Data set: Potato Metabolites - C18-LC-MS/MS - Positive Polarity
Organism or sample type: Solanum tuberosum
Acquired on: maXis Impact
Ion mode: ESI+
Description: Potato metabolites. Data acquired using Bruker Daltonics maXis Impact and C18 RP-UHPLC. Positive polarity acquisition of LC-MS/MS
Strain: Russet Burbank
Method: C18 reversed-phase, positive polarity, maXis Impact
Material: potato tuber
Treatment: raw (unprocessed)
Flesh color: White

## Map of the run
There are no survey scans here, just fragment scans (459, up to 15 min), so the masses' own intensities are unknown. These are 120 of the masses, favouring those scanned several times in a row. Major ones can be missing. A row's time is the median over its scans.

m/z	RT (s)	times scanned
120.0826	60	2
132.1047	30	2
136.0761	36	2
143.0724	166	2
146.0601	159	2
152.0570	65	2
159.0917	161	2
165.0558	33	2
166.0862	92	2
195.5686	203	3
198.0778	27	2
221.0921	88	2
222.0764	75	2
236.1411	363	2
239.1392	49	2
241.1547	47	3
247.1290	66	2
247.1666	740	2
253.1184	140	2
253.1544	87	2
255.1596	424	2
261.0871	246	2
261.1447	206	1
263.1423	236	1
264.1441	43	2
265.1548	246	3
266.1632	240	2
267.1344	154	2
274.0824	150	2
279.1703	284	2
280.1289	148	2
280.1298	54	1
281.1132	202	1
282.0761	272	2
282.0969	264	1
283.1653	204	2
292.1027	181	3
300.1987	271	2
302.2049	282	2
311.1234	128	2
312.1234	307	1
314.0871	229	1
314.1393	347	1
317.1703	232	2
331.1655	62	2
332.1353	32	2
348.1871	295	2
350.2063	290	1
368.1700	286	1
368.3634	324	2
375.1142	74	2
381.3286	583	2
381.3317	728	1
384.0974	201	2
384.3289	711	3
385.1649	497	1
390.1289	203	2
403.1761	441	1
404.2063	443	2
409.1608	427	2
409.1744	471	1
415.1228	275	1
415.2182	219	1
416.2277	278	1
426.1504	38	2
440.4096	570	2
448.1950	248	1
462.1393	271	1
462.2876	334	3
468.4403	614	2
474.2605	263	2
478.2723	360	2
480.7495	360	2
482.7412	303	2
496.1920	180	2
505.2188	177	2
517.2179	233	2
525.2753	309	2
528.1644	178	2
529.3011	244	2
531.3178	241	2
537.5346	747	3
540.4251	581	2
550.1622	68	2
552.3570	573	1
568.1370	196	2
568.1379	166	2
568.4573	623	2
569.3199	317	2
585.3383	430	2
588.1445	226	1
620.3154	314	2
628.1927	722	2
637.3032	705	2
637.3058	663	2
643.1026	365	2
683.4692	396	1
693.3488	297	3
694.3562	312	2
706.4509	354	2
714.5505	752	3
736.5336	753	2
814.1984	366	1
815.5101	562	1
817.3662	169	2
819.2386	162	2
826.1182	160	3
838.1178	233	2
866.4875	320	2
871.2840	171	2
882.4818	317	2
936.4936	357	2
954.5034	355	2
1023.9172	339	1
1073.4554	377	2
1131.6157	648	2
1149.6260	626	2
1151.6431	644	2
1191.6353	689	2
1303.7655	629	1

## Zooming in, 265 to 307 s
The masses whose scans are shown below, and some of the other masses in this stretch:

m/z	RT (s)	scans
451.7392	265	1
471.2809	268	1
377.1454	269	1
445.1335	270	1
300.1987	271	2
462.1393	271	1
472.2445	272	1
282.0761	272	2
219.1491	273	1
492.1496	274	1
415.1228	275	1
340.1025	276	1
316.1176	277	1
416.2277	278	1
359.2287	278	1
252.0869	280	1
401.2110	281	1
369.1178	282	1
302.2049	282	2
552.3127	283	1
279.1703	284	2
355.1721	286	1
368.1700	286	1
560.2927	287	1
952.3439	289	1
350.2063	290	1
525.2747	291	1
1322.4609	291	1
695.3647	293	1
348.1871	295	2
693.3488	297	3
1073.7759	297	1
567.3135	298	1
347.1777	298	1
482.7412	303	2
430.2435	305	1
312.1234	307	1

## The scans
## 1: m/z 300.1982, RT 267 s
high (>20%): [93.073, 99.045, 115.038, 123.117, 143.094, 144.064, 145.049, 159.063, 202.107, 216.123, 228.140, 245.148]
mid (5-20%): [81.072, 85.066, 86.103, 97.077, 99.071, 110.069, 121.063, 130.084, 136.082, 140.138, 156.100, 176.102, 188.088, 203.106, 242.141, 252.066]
By mass alone: 123.117 C9H15+, 97.077 C5H9N2+.

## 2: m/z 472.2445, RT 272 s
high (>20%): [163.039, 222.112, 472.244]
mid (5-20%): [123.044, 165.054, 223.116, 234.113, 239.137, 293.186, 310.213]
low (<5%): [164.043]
Tentatively O=C(C=Cc1ccc(O)c(O)c1)NCCCCNCCCNC(=O)CCc1ccc(O)c(O)c1 (C25H33N3O6, [M+H]+). (p = 0.55).
Assigned peaks:
  472.244 = C25H34N3O6+ (precursor)
  310.213 = C16H28N3O3+
  293.186 = C16H25N2O3+
  234.113 = C13H16NO3+
  222.112 = C12H16NO3+
  165.054 = C9H9O3+
  163.039 = C9H7O3+
  123.044 = C7H7O2+
Ranked candidates for C25H33N3O6 [M+H]+:
  O=C(C=Cc1ccc(O)c(O)c1)NCCCCNCCCNC(=O)CCc1ccc(O)c(O)c1 55%
  something else 45%

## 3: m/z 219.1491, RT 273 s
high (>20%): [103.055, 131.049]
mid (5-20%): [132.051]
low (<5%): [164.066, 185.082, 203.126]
Tentative composition C13H19N2O+. The call may need more than this one scan. (p = 0.78).
Assigned peaks:
  131.049 = C9H7O+
  103.055 = C8H7+
Ranked candidates for C13H18N2O [M+H]+:
  Cinnamoyl putrescin, NCCCCNC(=O)C=Cc1ccccc1 12%
  something else 88%

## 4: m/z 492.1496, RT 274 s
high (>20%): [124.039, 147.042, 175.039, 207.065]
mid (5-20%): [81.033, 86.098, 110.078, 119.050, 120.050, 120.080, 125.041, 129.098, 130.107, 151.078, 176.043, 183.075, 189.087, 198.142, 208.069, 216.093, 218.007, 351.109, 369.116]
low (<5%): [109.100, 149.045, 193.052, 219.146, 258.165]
C23H26NO11+; most likely C23H25NO11 as [M+H]+. No structure assigned. (p = 0.87).
Assigned peaks:
  369.116 = C17H21O9+
  351.109 = C17H19O8+
  207.065 = C11H11O4+
  175.039 = C10H7O3+
  124.039 = C6H6NO2+
  120.080 = C8H10N+
  81.033 = C5H5O+
Ranked candidates for C23H25NO11 [M+H]+:
  COc1cc(C=CC(=O)OCC2OC(OC(=O)c3cccnc3)C(O)C(O)C2O)cc(OC)c1O (in silico) 22%
  something else 78%

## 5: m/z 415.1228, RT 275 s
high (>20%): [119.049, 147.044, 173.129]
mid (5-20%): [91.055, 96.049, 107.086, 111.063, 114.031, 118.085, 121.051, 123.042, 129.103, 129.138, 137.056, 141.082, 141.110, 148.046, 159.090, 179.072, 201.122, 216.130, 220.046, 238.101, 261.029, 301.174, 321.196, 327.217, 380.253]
By mass alone: 129.138 C7H17N2+, 118.085 C5H12NO2+, 107.086 C8H11+, 91.055 C7H7+.

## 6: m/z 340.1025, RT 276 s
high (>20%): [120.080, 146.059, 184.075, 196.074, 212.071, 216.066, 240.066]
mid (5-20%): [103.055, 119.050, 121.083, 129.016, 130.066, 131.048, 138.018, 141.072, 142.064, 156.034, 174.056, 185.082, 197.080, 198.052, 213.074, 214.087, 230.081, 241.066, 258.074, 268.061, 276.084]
By mass alone: 120.080 C8H10N+, 103.055 C8H7+. Often a marker: 120.080 (phenylalanine immonium); isomers are possible.

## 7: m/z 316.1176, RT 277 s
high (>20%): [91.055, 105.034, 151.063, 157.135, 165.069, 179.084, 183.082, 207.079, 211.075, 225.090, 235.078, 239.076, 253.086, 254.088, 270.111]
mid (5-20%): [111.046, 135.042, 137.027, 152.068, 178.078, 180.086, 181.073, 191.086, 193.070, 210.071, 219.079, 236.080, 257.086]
C17H18NO5+; most likely C17H17NO5 as [M+H]+. No structure assigned. This scan alone may not settle the call. (p = 0.79).
Assigned peaks:
  270.111 = C16H16NO3+
  253.086 = C16H13O3+
  225.090 = C15H13O2+
  219.079 = C16H11O+
  211.075 = C14H11O2+
  207.079 = C15H11O+
  191.086 = C15H11+
  183.082 = C13H11O+
  181.073 = C9H11NO3+•
  179.084 = C14H11+
  178.078 = C14H10+•
  165.069 = C13H9+
  151.063 = C8H9NO2+•
  105.034 = C7H5O+
  91.055 = C7H7+

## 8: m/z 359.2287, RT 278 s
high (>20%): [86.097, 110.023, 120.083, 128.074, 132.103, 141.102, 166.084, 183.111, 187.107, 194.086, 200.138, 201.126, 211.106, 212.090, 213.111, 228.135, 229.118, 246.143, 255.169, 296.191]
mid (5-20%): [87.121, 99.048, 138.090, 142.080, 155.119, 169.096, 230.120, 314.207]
[M+H]+ of C16H30N4O5; a weak lead is Leu-Asn-Ile, CCC(C)C(NC(=O)C(CC(N)=O)NC(=O)C(N)CC(C)C)C(=O)O or something close to it. (p = 0.51).
Assigned peaks:
  314.207 = C15H28N3O4+
  255.169 = C13H23N2O3+
  246.143 = C10H20N3O4+
  229.118 = C10H17N2O4+
  228.135 = C10H18N3O3+
  213.111 = C11H17O4+
  212.090 = C8H12N4O3+•
  187.107 = C8H15N2O3+
  141.102 = C7H13N2O+
  138.090 = C6H10N4+•
  132.103 = C6H14NO2+
  110.023 = C5H4NO2+
  86.097 = C5H12N+
Ranked candidates for C16H30N4O5 [M+H]+:
  Leu-Asn-Ile, CCC(C)C(NC(=O)C(CC(N)=O)NC(=O)C(N)CC(C)C)C(=O)O 10%
  Ile-Asn-Leu, CCC(C)C(N)C(=O)NC(CC(N)=O)C(=O)NC(CC(C)C)C(=O)O 7%
  Ile-Asn-Ile, CCC(C)C(N)C(=O)NC(CC(N)=O)C(=O)NC(C(=O)O)C(C)CC 5%
  something else 78%

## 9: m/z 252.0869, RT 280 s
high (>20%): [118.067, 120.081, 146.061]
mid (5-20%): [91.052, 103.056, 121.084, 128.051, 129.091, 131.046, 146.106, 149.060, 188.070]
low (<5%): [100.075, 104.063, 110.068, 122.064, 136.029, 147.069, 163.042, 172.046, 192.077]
C12H14NO5+; most likely C12H13NO5 as [M+H]+. No structure assigned. (p = 0.78).
Assigned peaks:
  188.070 = C11H10NO2+
  149.060 = C9H9O2+
  120.081 = C8H10N+
  100.075 = C5H10NO+
Ranked candidates for C12H13NO5 [M+H]+:
  n-carboxyacetyl-d-phenylalanine, O=C(O)CC(=O)NC(Cc1ccccc1)C(=O)O 34%
  2-[(2-methoxy-2-oxoacetyl)amino]-3-phenylpropanoic acid, COC(=O)C(=O)NC(Cc1ccccc1)C(=O)O (in silico) 4%
  something else 62%

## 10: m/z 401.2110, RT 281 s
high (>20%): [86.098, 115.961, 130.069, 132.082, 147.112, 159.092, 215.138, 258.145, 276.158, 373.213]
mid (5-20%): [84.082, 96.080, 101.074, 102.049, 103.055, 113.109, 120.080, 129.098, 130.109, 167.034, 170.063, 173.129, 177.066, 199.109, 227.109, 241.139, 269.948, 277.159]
By mass alone: 147.112 C6H15N2O2+, 120.080 C8H10N+, 103.055 C8H7+, 96.080 C6H10N+. Often a marker: 120.080 (phenylalanine immonium); isomers are possible.

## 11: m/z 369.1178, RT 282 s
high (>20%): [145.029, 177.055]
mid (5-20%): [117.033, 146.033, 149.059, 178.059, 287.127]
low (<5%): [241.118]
Tentatively 3-O-Feruloylquinic acid, COc1cc(C=CC(=O)OC2CC(O)(C(=O)O)CC(O)C2O)ccc1O (C17H20O9, [M+H]+). (p = 0.67). Class: Organooxygen compounds.
Assigned peaks:
  177.055 = C10H9O3+
  149.059 = C9H9O2+
  145.029 = C9H5O2+
  117.033 = C8H5O+
Ranked candidates for C17H20O9 [M+H]+:
  3-O-Feruloylquinic acid, COc1cc(C=CC(=O)OC2CC(O)(C(=O)O)CC(O)C2O)ccc1O 67%
  COc1ccc(C=CC(=O)OC2CC(O)(C(=O)O)CC(O)C2O)cc1O 8%
  4-Feruloylquinic acid, COc1cc(C=CC(=O)OC2C(O)CC(O)(C(=O)O)CC2O)ccc1O 4%
  something else 21%

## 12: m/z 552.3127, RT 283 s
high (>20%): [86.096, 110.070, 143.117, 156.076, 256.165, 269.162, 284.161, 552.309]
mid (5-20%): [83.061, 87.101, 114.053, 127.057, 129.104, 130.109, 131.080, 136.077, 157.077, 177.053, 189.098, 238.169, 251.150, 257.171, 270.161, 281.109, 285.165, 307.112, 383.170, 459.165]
C25H42N7O7+; most likely C25H41N7O7 as [M+H]+. No structure assigned. (p = 0.90). Class: Polypeptides. This scan alone may not settle the call.
Assigned peaks:
  552.309 = C25H42N7O7+ (precursor)
  307.112 = C9H17N5O7+•
  281.109 = C8H17N4O7+
  256.165 = C12H22N3O3+
  189.098 = C6H13N4O3+
  156.076 = C6H10N3O2+
  110.070 = C5H8N3+
  86.096 = C5H12N+
  83.061 = C4H7N2+

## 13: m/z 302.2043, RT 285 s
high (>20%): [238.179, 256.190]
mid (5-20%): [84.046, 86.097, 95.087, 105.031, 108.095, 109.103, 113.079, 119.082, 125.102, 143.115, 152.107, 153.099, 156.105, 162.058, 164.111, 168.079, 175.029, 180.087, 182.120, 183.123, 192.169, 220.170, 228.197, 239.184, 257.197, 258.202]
By mass alone: 86.097 C5H12N+.

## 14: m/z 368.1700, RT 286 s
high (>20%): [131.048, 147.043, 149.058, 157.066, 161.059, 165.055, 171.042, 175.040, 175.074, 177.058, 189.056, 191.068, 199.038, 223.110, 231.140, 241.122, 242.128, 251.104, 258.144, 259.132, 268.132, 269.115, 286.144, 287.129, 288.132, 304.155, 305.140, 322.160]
Tentative composition C18H26NO7+.

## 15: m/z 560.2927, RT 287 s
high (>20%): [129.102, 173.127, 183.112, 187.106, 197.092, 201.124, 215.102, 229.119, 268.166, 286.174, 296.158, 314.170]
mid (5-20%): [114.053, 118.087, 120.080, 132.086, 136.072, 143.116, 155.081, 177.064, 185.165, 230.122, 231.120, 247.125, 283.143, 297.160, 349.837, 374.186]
Tentative composition C24H42N5O10+. The call may need more than this one scan. (p = 0.52).
Assigned peaks:
  374.186 = C11H28N5O9+
  314.170 = C14H24N3O5+
  296.158 = C14H22N3O4+
  286.174 = C8H24N5O6+
  283.143 = C17H19N2O2+
  268.166 = C13H22N3O3+
  229.119 = C10H17N2O4+
  215.102 = C9H15N2O4+
  201.124 = C9H17N2O3+
  197.092 = C9H13N2O3+
  185.165 = C10H21N2O+
  183.112 = C9H15N2O2+
  155.081 = C7H11N2O2+
  136.072 = C3H10N3O3+
  129.102 = C6H13N2O+
  118.087 = C5H12NO2+

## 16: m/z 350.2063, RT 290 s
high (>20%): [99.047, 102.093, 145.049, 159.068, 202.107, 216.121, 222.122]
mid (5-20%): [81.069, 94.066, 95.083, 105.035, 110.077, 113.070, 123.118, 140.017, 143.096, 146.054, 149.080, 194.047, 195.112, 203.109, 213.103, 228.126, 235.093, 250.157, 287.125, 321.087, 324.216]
Tentative composition C18H28N3O4+. The call may need more than this one scan.

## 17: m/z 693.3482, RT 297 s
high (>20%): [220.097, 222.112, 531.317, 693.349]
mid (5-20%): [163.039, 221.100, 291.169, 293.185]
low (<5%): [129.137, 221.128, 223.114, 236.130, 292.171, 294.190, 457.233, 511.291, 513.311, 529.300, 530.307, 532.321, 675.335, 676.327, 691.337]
[M+H]+ of C37H48N4O9, probably O=C(C=Cc1ccc(O)c(O)c1)NCCCN(CCCCNCCCNC(=O)CCc1ccc(O)c(O)c1)C(=O)CCc1ccc(O)c(O)c1. (p = 0.71). Class: Phenols.
Assigned peaks:
  693.349 = C37H49N4O9+ (precursor)
  676.327 = C37H46N3O9+
  675.335 = C37H47N4O8+
  531.317 = C28H43N4O6+
  529.300 = C28H41N4O6+
  513.311 = C33H41N2O3+
  457.233 = C25H33N2O6+
  293.185 = C16H25N2O3+ from *CCCCNCCCNC(=O)CCc1ccc(O)c(O)c1
  291.169 = C16H23N2O3+
  222.112 = C12H16NO3+
  221.128 = C12H17N2O2+
  220.097 = C12H14NO3+
  163.039 = C9H7O3+ caffeoyl acylium
Ranked candidates for C37H48N4O9 [M+H]+:
  O=C(C=Cc1ccc(O)c(O)c1)NCCCN(CCCCNCCCNC(=O)CCc1ccc(O)c(O)c1)C(=O)CCc1ccc(O)c(O)c1 71%
  something else 29%

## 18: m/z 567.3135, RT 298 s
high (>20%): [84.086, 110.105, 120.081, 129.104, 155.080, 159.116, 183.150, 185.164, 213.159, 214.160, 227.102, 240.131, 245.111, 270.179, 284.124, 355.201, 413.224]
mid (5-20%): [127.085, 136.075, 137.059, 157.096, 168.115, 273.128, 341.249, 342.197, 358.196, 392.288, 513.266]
By mass alone: 120.081 C8H10N+. Often a marker: 120.081 (phenylalanine immonium); isomers are possible.

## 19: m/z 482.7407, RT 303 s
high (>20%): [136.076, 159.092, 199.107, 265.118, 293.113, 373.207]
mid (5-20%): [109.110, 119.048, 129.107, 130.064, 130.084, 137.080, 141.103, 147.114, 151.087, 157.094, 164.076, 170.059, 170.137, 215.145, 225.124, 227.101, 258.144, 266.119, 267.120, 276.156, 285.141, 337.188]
By mass alone: 141.103 C7H13N2O+, 130.064 C9H8N+.

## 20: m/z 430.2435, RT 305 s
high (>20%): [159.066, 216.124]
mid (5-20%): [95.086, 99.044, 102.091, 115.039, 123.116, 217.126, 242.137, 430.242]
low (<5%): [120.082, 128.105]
[M+H]+ of C21H35NO8, probably COC(=O)CCC(=O)OCCN1C(C)(C)CC(OC(=O)CCC(=O)OC)CC1(C)C. (p = 0.76). Class: Carboxylic acids and derivatives.
Assigned peaks:
  430.242 = C21H36NO8+ (precursor)
  242.137 = C12H20NO4+
  216.124 = C10H18NO4+
  159.066 = C7H11O4+ from *CCOC(=O)CCC(=O)OC
  123.116 = C9H15+
  115.039 = C5H7O3+ from *C(=O)CCC(=O)OC
  102.091 = C5H12NO+
  99.044 = C5H7O2+
  95.086 = C7H11+
Ranked candidates for C21H35NO8 [M+H]+:
  COC(=O)CCC(=O)OCCN1C(C)(C)CC(OC(=O)CCC(=O)OC)CC1(C)C 76%
  something else 24%

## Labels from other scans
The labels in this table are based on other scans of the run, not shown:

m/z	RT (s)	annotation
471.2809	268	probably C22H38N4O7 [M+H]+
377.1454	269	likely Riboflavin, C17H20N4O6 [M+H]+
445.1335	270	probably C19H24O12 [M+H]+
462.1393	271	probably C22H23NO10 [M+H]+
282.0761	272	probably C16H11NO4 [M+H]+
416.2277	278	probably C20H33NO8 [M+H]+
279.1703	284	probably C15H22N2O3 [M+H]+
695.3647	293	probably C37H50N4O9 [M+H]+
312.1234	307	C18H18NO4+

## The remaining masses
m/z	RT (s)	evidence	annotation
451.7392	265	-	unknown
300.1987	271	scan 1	unknown
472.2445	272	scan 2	tentatively O=C(C=Cc1ccc(O)c(O)c1)NCCCCNCCCNC(=O)CCc1ccc(O)c(O)c1, C25H33N3O6 [M+H]+
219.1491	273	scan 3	tentatively C13H19N2O+
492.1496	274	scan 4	probably C23H25NO11 [M+H]+
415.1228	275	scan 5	unknown
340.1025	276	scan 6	unknown
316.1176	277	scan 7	probably C17H17NO5 [M+H]+
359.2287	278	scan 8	tentatively Leu-Asn-Ile or an isomer, C16H30N4O5 [M+H]+
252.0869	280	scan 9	probably C12H13NO5 [M+H]+
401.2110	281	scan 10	unknown
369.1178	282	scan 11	tentatively 3-O-Feruloylquinic acid, C17H20O9 [M+H]+
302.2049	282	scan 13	unknown
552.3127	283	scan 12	probably C25H41N7O7 [M+H]+
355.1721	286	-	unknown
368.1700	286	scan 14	tentatively C18H26NO7+
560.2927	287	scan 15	tentatively C24H42N5O10+
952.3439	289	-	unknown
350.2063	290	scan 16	tentatively C18H28N3O4+
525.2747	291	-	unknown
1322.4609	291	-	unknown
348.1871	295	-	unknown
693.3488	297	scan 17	likely O=C(C=Cc1ccc(O)c(O)c1)NCCCN(CCCCNCCCNC(=O)CCc1ccc(O)c(O)c1)C(=O)CCc1ccc(O)c(O)c1, C37H48N4O9 [M+H]+
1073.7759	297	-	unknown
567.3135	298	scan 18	unknown
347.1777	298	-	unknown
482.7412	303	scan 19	unknown
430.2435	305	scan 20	likely COC(=O)CCC(=O)OCCN1C(C)(C)CC(OC(=O)CCC(=O)OC)CC1(C)C, C21H35NO8 [M+H]+, usually a lab contaminant